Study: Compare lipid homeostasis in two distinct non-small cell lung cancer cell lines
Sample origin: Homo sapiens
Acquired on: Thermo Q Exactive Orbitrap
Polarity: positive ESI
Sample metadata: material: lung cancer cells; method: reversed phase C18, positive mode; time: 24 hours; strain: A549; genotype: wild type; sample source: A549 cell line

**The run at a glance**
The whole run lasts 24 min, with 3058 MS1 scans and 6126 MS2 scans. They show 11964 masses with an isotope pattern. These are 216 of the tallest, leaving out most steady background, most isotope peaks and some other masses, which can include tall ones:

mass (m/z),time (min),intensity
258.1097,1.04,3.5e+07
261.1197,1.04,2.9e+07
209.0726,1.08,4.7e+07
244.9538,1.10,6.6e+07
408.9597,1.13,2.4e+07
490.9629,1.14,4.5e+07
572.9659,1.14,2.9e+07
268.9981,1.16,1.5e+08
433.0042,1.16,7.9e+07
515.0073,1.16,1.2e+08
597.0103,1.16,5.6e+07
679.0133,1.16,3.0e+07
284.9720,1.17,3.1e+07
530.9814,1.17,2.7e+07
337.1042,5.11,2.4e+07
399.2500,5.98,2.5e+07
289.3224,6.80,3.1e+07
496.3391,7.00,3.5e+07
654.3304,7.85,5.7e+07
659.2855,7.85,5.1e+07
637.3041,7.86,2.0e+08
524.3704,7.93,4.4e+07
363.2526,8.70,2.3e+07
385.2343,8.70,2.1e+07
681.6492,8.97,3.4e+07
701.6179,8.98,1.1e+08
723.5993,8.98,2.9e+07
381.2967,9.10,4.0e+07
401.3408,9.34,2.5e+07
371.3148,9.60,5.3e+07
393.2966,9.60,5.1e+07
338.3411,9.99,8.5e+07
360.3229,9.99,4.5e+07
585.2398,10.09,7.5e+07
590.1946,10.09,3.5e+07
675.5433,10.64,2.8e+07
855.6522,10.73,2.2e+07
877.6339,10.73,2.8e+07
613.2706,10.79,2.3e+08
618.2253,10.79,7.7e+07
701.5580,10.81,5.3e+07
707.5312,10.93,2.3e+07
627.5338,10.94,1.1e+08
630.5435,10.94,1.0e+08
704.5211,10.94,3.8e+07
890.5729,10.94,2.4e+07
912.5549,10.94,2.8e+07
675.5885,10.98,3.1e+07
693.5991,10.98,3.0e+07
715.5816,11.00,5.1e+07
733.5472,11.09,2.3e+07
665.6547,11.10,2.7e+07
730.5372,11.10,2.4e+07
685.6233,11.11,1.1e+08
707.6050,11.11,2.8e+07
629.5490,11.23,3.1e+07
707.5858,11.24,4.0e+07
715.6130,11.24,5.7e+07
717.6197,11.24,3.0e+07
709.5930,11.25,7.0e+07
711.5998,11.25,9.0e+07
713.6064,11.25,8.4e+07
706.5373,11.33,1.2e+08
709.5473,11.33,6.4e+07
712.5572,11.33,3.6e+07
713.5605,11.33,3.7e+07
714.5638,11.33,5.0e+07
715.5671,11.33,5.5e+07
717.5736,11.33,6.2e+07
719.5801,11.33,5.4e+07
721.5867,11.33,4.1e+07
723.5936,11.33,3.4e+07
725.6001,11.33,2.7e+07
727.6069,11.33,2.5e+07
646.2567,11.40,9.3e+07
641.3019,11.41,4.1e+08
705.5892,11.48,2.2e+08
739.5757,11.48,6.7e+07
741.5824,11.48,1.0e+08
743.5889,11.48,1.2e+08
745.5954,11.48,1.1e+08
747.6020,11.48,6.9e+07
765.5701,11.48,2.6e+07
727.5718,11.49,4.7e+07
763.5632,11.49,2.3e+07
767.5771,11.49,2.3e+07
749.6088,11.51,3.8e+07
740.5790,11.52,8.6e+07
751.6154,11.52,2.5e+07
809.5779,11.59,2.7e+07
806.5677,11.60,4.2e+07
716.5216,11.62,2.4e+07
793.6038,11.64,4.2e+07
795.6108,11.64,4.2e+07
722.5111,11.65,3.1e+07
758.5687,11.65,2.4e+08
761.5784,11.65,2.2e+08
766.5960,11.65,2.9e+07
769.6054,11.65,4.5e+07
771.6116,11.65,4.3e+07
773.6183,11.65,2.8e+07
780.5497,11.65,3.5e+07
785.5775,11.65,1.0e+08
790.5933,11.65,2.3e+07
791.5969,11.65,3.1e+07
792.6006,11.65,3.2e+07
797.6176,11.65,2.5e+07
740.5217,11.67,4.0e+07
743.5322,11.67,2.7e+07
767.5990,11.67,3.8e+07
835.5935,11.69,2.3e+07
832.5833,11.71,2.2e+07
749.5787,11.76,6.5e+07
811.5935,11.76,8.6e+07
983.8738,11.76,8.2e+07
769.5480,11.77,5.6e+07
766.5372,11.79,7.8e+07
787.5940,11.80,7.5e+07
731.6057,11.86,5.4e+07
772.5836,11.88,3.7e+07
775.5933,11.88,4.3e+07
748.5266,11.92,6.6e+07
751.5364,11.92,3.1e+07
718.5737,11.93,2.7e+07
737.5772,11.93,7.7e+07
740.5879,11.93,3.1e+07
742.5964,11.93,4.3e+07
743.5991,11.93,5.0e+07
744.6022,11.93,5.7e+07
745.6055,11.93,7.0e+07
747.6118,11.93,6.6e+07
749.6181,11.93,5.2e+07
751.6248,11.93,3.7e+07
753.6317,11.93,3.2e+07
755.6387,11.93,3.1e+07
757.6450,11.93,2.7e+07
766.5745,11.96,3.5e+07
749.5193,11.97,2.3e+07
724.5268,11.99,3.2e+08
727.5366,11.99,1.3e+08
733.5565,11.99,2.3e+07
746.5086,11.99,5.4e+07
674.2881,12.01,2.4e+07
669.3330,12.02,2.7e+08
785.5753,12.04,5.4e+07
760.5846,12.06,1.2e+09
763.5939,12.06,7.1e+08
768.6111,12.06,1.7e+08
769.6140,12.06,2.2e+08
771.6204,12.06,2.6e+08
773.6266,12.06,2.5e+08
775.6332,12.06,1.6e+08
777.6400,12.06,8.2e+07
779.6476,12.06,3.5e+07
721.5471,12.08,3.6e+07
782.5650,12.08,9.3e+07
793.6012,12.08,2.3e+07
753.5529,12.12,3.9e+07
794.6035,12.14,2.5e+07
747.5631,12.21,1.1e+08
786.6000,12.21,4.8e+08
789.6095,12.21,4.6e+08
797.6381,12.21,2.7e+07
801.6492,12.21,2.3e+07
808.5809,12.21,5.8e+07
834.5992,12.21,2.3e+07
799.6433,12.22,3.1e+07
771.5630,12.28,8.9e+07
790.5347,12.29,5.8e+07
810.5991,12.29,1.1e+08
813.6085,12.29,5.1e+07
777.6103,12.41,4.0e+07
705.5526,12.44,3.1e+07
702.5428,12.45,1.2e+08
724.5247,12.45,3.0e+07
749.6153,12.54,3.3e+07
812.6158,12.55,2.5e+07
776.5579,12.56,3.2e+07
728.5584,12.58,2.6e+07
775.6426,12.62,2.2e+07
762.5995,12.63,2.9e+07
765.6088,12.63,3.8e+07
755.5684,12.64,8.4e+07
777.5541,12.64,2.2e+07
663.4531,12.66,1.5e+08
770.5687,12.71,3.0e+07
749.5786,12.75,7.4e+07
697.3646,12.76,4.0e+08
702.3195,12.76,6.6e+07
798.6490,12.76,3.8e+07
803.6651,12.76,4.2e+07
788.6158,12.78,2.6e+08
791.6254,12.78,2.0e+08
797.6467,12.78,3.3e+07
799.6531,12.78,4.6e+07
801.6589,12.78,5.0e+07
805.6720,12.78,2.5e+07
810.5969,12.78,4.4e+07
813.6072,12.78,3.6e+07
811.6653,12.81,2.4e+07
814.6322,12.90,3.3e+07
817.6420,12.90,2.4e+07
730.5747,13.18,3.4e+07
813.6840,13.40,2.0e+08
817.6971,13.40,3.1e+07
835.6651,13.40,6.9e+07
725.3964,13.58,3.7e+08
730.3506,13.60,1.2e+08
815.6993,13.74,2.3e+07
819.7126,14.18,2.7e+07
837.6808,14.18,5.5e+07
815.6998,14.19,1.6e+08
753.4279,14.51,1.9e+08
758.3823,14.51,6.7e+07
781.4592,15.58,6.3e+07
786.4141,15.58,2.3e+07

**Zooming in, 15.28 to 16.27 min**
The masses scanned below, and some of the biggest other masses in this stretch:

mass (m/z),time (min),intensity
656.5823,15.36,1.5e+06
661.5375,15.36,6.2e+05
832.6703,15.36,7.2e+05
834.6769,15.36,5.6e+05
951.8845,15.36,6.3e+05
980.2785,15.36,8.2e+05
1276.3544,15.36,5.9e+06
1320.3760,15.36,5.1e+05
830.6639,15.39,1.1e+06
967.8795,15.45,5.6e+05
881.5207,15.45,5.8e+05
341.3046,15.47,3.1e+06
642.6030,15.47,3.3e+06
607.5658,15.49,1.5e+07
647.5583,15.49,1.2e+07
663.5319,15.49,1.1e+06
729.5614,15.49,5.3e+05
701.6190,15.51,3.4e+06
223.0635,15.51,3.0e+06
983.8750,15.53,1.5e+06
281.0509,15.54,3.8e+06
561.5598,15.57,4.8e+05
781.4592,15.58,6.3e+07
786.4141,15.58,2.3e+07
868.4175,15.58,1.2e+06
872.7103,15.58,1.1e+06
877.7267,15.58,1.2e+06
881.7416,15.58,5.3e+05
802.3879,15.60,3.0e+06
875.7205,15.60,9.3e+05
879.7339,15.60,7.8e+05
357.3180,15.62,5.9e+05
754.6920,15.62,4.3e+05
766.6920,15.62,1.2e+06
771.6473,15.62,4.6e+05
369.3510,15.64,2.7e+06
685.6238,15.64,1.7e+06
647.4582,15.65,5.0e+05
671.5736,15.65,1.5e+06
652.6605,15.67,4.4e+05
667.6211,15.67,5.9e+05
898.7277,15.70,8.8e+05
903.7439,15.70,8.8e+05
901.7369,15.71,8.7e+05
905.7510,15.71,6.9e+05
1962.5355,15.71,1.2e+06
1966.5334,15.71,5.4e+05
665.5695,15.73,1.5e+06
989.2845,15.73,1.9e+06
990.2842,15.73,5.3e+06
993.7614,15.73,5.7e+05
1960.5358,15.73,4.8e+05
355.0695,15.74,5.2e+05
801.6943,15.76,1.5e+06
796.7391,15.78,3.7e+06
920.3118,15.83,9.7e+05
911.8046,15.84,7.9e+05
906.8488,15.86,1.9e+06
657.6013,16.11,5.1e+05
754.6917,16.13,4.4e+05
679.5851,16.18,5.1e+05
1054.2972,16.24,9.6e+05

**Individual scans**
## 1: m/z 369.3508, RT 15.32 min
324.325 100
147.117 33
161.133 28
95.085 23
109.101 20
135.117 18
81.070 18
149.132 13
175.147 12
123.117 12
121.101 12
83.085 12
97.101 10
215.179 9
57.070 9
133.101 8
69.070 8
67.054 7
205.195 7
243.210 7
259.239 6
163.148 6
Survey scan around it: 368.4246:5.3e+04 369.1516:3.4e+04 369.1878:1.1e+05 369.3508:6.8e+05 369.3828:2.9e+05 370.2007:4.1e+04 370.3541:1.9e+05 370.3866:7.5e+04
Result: Composition C27H45+; not identified further.
Structure candidates, most likely first: 0.29 Cholesterol, CC(C)CCCC(C)C1CCC2C3CC=C4CC(O)CCC4(C)C3CCC12C as [M+H-H2O]+ | 0.10 5-beta-cholestan-3-beta,6-beta-diol, CC(C)CCCC(C)C1CCC2C3CC(O)C4CC(O)CCC4(C)C3CCC12C as [M+H-2H2O]+ | 0.05 CC(C)CCCC(C)C1CCC2C3CCC4CC(O)CC(O)C4(C)C3CCC12C as [M+H-2H2O]+ | 0.04 5beta-cholestane-3alpha,7alpha-diol, CC(C)CCCC(C)C1CCC2C3C(O)CC4CC(O)CCC4(C)C3CCC12C as [M+H-2H2O]+ | 0.03 5alpha-Hydroxycholesterol, CC(C)CCCC(C)C1CCC2C3CCC4(O)CC(O)CCC4(C)C3CCC12C as [M+H-2H2O]+ | 0.49 other
Peak assignments: 57.070 = C4H9+ | 67.054 = C5H7+ | 69.070 = C5H9+ | 81.070 = C6H9+ | 83.085 = C6H11+ | 95.085 = C7H11+ | 97.101 = C7H13+ | 109.101 = C8H13+ | 121.101 = C9H13+ | 123.117 = C9H15+ | 133.101 = C10H13+ | 135.117 = C10H15+ | 147.117 = C11H15+ | 149.132 = C11H17+ | 161.133 = C12H17+ | 163.148 = C12H19+ | 175.147 = C13H19+ loss of C14H26 | 205.195 = C15H25+ loss of C12H20 | 215.179 = C16H23+ loss of C11H22 | 243.210 = C18H27+ loss of C9H18

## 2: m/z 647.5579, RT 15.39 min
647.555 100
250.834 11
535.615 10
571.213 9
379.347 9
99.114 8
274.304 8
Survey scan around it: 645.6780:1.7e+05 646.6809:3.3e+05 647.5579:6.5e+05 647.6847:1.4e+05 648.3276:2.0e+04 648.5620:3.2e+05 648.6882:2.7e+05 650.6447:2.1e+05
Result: Composition C39H76NaO5+; not identified further. Another ion of the same compound would help confirm this.

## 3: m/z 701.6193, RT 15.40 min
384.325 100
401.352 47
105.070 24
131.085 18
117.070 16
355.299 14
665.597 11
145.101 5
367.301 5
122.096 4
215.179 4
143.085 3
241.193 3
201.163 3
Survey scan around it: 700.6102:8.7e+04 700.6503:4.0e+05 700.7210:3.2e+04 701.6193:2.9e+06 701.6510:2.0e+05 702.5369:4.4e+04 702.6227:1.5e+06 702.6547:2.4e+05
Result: Tentative composition C44H81N2O4+.
Structure candidates for C44H80N2O4 [M+H]+, most likely first: 0.47 CCCCCCC(O)CCCCCCCCCCC(=O)NCc1cccc(CNC(=O)CCCCCCCCCCC(O)CCCCCC)c1 | 0.53 other
Peak assignments: 105.070 = C8H9+ | 117.070 = C9H9+ | 122.096 = C8H12N+ | 131.085 = C10H11+ | 145.101 = C11H13+ | 355.299 = C25H39O+ | 384.325 = C26H42NO+ | 401.352 = C26H45N2O+ | 665.597 = C44H77N2O2+ loss of 2 H2O

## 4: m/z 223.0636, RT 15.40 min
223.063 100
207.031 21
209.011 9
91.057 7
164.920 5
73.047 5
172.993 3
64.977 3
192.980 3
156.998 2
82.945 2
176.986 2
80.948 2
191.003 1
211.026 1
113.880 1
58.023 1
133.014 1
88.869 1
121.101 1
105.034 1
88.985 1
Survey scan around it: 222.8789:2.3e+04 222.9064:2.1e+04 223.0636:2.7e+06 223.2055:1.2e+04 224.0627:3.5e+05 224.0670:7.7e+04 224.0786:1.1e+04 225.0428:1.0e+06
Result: Likely siloxane background ion.

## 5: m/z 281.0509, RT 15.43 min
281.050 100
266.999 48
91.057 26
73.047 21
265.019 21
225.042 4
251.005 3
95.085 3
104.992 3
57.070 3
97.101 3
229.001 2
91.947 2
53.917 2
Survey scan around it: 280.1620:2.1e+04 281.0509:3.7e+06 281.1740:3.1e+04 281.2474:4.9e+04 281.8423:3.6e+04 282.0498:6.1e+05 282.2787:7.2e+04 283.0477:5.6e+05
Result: Likely siloxane background ion.

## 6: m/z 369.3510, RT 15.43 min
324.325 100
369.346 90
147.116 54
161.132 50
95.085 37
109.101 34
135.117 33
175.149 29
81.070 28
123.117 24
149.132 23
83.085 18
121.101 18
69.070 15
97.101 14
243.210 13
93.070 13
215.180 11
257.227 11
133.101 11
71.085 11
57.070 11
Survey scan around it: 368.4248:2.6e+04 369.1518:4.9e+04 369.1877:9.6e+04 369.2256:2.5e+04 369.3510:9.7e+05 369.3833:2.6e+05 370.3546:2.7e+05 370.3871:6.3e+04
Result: By mass alone: 161.132 C12H17+, 149.132 C11H17+, 147.116 C11H15+, 135.117 C10H15+, 133.101 C10H13+, 123.117 C9H15+, 121.101 C9H13+, 109.101 C8H13+, 97.101 C7H13+, 95.085 C7H11+, 93.070 C7H9+, 83.085 C6H11+, 81.070 C6H9+, 71.085 C5H11+, 69.070 C5H9+, 57.070 C4H9+.

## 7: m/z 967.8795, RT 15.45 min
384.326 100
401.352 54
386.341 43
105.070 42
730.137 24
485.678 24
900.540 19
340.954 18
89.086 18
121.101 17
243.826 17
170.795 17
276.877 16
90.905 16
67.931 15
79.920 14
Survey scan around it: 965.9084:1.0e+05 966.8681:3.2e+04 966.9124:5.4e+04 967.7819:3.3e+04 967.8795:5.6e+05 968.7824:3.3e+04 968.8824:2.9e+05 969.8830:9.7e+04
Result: By mass alone: 121.101 C9H13+, 105.070 C8H9+.

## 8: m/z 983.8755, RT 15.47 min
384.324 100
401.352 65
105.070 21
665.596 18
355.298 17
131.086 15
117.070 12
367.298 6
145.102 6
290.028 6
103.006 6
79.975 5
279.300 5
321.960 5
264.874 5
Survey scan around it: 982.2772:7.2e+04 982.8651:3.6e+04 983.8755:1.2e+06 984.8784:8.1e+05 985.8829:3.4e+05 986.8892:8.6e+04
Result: By mass alone: 131.086 C10H11+, 117.070 C9H9+, 105.070 C8H9+.

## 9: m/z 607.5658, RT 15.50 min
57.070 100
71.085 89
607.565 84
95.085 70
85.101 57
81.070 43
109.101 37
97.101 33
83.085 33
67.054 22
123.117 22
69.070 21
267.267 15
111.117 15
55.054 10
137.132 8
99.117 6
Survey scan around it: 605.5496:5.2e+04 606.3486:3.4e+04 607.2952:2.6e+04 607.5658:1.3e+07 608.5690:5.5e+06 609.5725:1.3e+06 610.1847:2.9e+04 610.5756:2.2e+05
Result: Composition C39H75O4+; not identified further.
Peak assignments: 55.054 = C4H7+ | 57.070 = C4H9+ | 67.054 = C5H7+ | 69.070 = C5H9+ | 71.085 = C5H11+ | 81.070 = C6H9+ | 83.085 = C6H11+ | 85.101 = C6H13+ | 95.085 = C7H11+ | 97.101 = C7H13+ | 99.117 = C7H15+ | 109.101 = C8H13+ | 111.117 = C8H15+ | 123.117 = C9H15+ | 137.132 = C10H17+ | 267.267 = C18H35O+ | 607.565 = precursor

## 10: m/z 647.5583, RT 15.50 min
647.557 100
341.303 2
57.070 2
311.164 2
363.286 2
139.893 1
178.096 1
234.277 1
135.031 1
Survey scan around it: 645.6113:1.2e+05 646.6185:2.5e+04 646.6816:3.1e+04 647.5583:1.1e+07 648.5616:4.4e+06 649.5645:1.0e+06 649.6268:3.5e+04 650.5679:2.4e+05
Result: Tentative composition C39H76NaO5+.
Peak assignments: 57.070 = C4H9+ | 341.303 = C21H41O3+ | 363.286 = C21H40NaO3+ | 647.557 = precursor

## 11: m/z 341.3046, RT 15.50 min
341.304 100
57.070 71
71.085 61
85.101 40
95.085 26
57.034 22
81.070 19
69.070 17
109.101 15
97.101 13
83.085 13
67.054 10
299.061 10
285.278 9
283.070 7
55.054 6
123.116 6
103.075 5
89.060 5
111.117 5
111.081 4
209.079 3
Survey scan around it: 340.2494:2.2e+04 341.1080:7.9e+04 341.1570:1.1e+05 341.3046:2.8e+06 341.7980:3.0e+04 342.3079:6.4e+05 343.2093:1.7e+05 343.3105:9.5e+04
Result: Composition C21H41O3+; not identified further. May be an in-source fragment.
Peak assignments: 55.054 = C4H7+ | 57.034 = C3H5O+ | 57.070 = C4H9+ | 67.054 = C5H7+ | 69.070 = C5H9+ | 71.085 = C5H11+ | 81.070 = C6H9+ | 83.085 = C6H11+ | 85.101 = C6H13+ | 95.085 = C7H11+ | 97.101 = C7H13+ | 103.075 = C5H11O2+ | 109.101 = C8H13+ | 111.081 = C7H11O+ | 111.117 = C8H15+ | 123.116 = C9H15+ | 285.278 = C18H37O2+ loss of C3H4O | 341.304 = precursor

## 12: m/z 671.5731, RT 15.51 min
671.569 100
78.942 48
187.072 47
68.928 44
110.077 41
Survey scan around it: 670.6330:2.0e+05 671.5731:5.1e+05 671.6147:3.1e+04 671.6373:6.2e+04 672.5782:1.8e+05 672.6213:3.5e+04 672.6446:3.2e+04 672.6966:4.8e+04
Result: Composition C45H76NaO2+; not identified further. A better scan would help confirm this.

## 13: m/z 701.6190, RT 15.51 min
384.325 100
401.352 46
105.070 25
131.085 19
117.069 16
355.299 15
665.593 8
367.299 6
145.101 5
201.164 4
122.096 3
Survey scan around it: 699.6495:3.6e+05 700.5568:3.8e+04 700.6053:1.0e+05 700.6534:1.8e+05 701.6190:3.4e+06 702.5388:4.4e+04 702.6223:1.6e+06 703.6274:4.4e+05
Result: Tentative composition C44H81N2O4+.
Structure candidates for C44H80N2O4 [M+H]+, most likely first: 0.47 CCCCCCC(O)CCCCCCCCCCC(=O)NCc1cccc(CNC(=O)CCCCCCCCCCC(O)CCCCCC)c1 | 0.53 other
Peak assignments: 105.070 = C8H9+ | 117.069 = C9H9+ | 131.085 = C10H11+ | 145.101 = C11H13+ | 201.164 = C15H21+ | 355.299 = C25H39O+ | 367.299 = C26H39O+ | 384.325 = C26H42NO+ | 401.352 = C26H45N2O+

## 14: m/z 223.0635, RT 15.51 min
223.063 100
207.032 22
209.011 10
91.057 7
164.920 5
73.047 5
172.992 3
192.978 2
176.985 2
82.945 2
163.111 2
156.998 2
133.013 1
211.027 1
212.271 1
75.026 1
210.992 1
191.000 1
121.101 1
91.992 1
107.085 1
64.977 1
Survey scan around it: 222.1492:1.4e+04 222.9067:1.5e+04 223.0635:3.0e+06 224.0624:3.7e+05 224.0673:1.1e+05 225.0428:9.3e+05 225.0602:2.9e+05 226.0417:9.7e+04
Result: Likely siloxane background ion.

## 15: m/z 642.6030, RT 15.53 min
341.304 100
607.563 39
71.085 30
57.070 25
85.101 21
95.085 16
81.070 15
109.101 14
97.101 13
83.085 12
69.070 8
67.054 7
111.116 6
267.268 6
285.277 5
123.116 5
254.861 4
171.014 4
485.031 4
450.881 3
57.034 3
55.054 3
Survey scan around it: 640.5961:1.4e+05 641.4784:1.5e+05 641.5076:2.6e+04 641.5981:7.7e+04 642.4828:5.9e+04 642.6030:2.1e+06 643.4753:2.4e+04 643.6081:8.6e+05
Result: Comes out with scan 2, and together they fit one molecule, C39H76O5, as [M+Na]+ there and [M+NH4]+ here. Lipid: DG 18:0_18:0 (C39H76O5, [M+NH4]+). Branching and the place of the chain on the backbone are not determined.
Peak assignments: 57.070 = C4H9+ | 67.054 = C5H7+ | 69.070 = C5H9+ | 71.085 = C5H11+ | 81.070 = C6H9+ | 83.085 = C6H11+ | 85.101 = C6H13+ | 95.085 = C7H11+ | 97.101 = C7H13+ | 109.101 = C8H13+ | 111.116 = C8H15+ | 123.116 = C9H15+ | 267.268 = C18H35O+ | 285.277 = C18H37O2+ | 341.304 = C21H41O3+ | 607.563 = C39H75O4+ loss of H2O + NH3

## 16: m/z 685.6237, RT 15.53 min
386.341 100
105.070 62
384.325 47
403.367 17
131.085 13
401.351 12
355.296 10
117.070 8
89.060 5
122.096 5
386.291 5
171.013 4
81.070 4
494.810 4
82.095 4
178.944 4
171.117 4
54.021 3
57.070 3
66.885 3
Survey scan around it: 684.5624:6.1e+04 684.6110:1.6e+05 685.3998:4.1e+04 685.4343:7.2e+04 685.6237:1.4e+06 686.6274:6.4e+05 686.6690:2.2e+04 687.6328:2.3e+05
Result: Tentative composition C44H81N2O3+.
Structure candidates for C44H80N2O3 [M+H]+, most likely first: 0.15 CCCCCCCCCCCCCCCCCC(=O)NCc1cccc(CNC(=O)CCCCCCCCCCC(O)CCCCCC)c1 | 0.04 CCCCCCCCCCCCCCCCCC(=O)NCc1ccc(CNC(=O)CCCCCCCCCCC(O)CCCCCC)cc1 (in silico) | 0.81 other
Peak assignments: 105.070 = C8H9+ | 117.070 = C9H9+ | 122.096 = C8H12N+ | 131.085 = C10H11+ | 355.296 = C20H39N2O3+ | 384.325 = C26H42NO+ | 386.341 = C26H44NO+ | 401.351 = C26H45N2O+ | 403.367 = C26H47N2O+

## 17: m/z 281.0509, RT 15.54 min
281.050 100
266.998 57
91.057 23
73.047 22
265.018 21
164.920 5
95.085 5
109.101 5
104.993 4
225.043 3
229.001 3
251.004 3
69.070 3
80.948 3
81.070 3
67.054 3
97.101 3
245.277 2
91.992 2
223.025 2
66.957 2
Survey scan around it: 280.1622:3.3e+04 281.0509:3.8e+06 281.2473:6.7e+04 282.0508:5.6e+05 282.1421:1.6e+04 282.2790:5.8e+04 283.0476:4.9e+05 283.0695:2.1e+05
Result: Likely siloxane background ion.

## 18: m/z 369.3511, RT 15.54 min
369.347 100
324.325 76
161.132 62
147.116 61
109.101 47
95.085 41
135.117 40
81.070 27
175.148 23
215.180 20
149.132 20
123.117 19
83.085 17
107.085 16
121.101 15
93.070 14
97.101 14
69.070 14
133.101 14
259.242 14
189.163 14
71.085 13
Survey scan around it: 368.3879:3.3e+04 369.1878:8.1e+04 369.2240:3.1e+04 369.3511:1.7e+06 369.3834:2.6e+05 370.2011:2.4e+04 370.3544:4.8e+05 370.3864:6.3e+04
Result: By mass alone: 161.132 C12H17+, 149.132 C11H17+, 147.116 C11H15+, 135.117 C10H15+, 133.101 C10H13+, 123.117 C9H15+, 121.101 C9H13+, 109.101 C8H13+, 107.085 C8H11+, 97.101 C7H13+, 95.085 C7H11+, 93.070 C7H9+, 83.085 C6H11+, 81.070 C6H9+, 71.085 C5H11+, 69.070 C5H9+.

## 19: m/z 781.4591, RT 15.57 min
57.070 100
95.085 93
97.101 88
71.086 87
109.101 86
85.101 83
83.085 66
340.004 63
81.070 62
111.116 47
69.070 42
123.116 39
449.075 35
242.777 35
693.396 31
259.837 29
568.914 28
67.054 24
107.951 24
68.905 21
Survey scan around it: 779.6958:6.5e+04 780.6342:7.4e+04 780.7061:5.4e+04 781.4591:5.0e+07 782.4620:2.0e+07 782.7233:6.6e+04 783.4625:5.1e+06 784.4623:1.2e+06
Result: By mass alone: 123.116 C9H15+, 111.116 C8H15+, 109.101 C8H13+, 97.101 C7H13+, 95.085 C7H11+, 85.101 C6H13+, 83.085 C6H11+, 81.070 C6H9+, 71.086 C5H11+, 69.070 C5H9+, 67.054 C5H7+, 57.070 C4H9+.

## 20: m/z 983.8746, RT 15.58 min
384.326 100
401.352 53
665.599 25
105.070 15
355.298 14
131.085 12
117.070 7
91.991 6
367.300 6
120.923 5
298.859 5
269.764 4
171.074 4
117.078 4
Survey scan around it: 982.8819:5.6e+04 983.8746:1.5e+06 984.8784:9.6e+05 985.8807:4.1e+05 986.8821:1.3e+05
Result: By mass alone: 131.085 C10H11+, 117.070 C9H9+, 105.070 C8H9+.

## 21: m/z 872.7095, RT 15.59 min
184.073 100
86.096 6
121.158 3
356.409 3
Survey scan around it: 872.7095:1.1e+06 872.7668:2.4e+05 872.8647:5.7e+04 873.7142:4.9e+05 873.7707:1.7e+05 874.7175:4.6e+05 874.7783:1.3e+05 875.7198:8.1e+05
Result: phosphatidylcholine; PC 42:1; C50H98NO8P; [M+H]+. Only the total of carbons and double bonds is known.
Peak assignments: 86.096 = C5H12N+ | 184.073 = C5H15NO4P+

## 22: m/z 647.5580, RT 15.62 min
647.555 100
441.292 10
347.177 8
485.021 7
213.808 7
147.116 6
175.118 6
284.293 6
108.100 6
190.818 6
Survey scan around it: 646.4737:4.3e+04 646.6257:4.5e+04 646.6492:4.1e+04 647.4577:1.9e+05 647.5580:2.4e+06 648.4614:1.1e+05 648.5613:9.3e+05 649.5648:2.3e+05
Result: Elutes with scan 15, and together they fit one molecule, C39H76O5, as [M+NH4]+ there and [M+Na]+ here. The ion is then C39H76NaO5+.

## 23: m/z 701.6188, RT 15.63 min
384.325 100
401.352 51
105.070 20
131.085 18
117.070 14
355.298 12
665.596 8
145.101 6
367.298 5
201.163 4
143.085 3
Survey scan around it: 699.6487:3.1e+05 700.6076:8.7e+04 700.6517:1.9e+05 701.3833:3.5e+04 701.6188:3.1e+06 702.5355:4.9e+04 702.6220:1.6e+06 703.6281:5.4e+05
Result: Tentative composition C44H81N2O4+.
Structure candidates for C44H80N2O4 [M+H]+, most likely first: 0.47 CCCCCCC(O)CCCCCCCCCCC(=O)NCc1cccc(CNC(=O)CCCCCCCCCCC(O)CCCCCC)c1 | 0.53 other
Peak assignments: 105.070 = C8H9+ | 117.070 = C9H9+ | 131.085 = C10H11+ | 145.101 = C11H13+ | 355.298 = C25H39O+ | 367.298 = C26H39O+ | 384.325 = C26H42NO+ | 401.352 = C26H45N2O+ | 665.596 = C44H77N2O2+ loss of 2 H2O

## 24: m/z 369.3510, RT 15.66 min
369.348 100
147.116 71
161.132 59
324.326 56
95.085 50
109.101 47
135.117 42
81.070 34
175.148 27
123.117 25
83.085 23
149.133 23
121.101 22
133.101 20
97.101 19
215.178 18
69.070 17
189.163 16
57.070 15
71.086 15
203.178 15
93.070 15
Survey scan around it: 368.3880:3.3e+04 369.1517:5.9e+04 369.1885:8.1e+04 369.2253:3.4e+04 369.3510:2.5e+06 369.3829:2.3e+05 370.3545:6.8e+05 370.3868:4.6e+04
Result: By mass alone: 161.132 C12H17+, 149.133 C11H17+, 147.116 C11H15+, 135.117 C10H15+, 133.101 C10H13+, 123.117 C9H15+, 121.101 C9H13+, 109.101 C8H13+, 97.101 C7H13+, 95.085 C7H11+, 93.070 C7H9+, 83.085 C6H11+, 81.070 C6H9+, 71.086 C5H11+, 69.070 C5H9+, 57.070 C4H9+.

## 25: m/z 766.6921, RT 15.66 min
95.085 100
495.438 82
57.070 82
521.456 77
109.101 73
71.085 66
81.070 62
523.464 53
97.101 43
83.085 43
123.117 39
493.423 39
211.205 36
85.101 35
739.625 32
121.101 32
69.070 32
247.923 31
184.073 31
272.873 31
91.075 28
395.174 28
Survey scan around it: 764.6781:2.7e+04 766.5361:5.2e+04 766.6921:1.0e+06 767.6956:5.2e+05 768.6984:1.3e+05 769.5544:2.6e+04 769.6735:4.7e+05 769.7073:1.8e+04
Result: triacylglycerol; TG 44:1; C47H88O6; [M+NH4]+.
Peak assignments: 57.070 = C4H9+ | 69.070 = C5H9+ | 71.085 = C5H11+ | 81.070 = C6H9+ | 83.085 = C6H11+ | 85.101 = C6H13+ | 91.075 = C4H11O2+ | 95.085 = C7H11+ | 97.101 = C7H13+ | 109.101 = C8H13+ | 121.101 = C9H13+ | 123.117 = C9H15+ | 211.205 = C14H27O+ | 493.423 = C31H57O4+ | 495.438 = C31H59O4+ | 521.456 = C33H61O4+

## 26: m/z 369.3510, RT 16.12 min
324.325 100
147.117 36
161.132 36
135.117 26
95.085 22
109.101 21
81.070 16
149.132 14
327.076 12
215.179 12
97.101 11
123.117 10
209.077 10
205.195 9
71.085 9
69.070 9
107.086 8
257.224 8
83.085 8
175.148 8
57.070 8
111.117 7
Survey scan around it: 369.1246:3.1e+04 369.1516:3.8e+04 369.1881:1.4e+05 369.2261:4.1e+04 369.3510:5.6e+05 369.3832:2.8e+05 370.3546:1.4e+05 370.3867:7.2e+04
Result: Composition C27H45+; not identified further. Likely class: Steroids and steroid derivatives. The spectrum may be mixed.
Peak assignments: 57.070 = C4H9+ | 69.070 = C5H9+ | 71.085 = C5H11+ | 81.070 = C6H9+ | 83.085 = C6H11+ | 95.085 = C7H11+ | 97.101 = C7H13+ | 107.086 = C8H11+ | 109.101 = C8H13+ | 111.117 = C8H15+ | 123.117 = C9H15+ | 135.117 = C10H15+ | 147.117 = C11H15+ | 149.132 = C11H17+ | 161.132 = C12H17+ | 175.148 = C13H19+ loss of C14H26 | 205.195 = C15H25+ loss of C12H20 | 215.179 = C16H23+ loss of C11H22

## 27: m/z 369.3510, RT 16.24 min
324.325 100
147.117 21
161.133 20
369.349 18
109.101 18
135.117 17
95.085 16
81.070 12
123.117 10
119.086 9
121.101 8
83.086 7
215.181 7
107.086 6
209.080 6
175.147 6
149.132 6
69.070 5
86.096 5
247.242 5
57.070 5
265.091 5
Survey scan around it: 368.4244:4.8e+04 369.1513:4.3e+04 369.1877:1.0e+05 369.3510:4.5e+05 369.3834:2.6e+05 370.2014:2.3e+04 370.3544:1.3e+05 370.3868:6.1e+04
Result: Composition C27H45+; not identified further. Likely class: Steroids and steroid derivatives. The spectrum may be mixed.
Peak assignments: 57.070 = C4H9+ | 69.070 = C5H9+ | 81.070 = C6H9+ | 83.086 = C6H11+ | 95.085 = C7H11+ | 107.086 = C8H11+ | 109.101 = C8H13+ | 119.086 = C9H11+ | 121.101 = C9H13+ | 123.117 = C9H15+ | 135.117 = C10H15+ | 147.117 = C11H15+ | 149.132 = C11H17+ | 161.133 = C12H17+ | 247.242 = C18H31+ loss of C9H14 | 369.349 = precursor

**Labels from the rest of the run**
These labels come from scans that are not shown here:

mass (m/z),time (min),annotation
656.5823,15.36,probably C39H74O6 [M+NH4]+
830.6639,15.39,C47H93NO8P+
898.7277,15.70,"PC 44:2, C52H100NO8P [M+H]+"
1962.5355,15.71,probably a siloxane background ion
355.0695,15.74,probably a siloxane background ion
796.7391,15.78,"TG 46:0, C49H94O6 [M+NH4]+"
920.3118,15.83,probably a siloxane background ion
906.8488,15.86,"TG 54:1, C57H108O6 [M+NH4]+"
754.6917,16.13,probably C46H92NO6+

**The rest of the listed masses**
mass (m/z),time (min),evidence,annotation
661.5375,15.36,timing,probably [M+Na]+ of the molecule that gives 656.5823 (C39H74O6)
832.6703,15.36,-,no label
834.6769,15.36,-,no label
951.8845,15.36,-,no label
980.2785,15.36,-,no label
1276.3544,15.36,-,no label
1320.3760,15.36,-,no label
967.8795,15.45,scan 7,no label
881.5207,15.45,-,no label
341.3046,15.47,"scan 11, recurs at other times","C21H41O3+ (perhaps background, or a peak's tail)"
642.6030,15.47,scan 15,"DG 18:0_18:0, C39H76O5 [M+NH4]+"
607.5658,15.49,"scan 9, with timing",probably [M+H-H2O]+ of the molecule that gives 642.6030 (DG 18:0_18:0)
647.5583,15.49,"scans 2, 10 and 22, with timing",probably [M+Na]+ of the molecule that gives 642.6030 (DG 18:0_18:0)
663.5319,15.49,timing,probably [M+K]+ of the molecule that gives 642.6030 (DG 18:0_18:0)
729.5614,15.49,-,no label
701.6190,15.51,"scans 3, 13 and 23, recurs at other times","tentatively C44H81N2O4+ (perhaps background, or a peak's tail)"
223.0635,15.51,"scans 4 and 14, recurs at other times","probably a siloxane background ion (perhaps background, or a peak's tail)"
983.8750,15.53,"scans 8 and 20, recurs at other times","no label (perhaps background, or a peak's tail)"
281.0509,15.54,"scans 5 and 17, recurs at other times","probably a siloxane background ion (perhaps background, or a peak's tail)"
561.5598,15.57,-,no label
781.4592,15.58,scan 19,no label
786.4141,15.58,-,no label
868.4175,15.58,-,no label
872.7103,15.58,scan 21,"PC 42:1, C50H98NO8P [M+H]+"
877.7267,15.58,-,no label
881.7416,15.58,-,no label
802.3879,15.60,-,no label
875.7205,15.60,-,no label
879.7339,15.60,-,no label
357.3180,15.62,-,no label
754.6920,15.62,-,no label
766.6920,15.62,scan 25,"TG 44:1, C47H88O6 [M+NH4]+"
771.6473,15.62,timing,probably [M+Na]+ of the molecule that gives 766.6920 (TG 44:1)
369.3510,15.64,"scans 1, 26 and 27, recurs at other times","C27H45+ (perhaps background, or a peak's tail)"
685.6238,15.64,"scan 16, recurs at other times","tentatively C44H81N2O3+ (perhaps background, or a peak's tail)"
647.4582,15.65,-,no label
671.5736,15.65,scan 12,probably C45H76NaO2+
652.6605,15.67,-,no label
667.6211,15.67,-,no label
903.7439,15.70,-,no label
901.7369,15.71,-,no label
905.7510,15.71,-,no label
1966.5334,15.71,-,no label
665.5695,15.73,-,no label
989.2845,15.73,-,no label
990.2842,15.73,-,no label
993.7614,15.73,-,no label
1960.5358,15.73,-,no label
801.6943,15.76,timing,probably [M+Na]+ of the molecule that gives 796.7391 (TG 46:0)
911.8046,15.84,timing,probably [M+Na]+ of the molecule that gives 906.8488 (TG 54:1)
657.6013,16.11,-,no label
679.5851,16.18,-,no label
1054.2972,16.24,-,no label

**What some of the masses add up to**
- At 15.36 min, 2 masses probably come from one molecule, C39H74O6: 656.5823 [M+NH4]+ and 661.5375 [M+Na]+.
- At 15.47 min, 4 masses probably come from one molecule, DG 18:0_18:0 (C39H76O5): 642.6030 [M+NH4]+, 647.5583 [M+Na]+, 663.5319 [M+K]+ and 607.5658 [M+H-H2O]+.
- At 15.62 min, 2 masses probably come from one molecule, TG 44:1 (C47H88O6): 766.6920 [M+NH4]+ and 771.6473 [M+Na]+.
- At 15.78 min, 2 masses probably come from one molecule, TG 46:0 (C49H94O6): 796.7391 [M+NH4]+ and 801.6943 [M+Na]+.
- At 15.86 min, 2 masses probably come from one molecule, TG 54:1 (C57H108O6): 906.8488 [M+NH4]+ and 911.8046 [M+Na]+.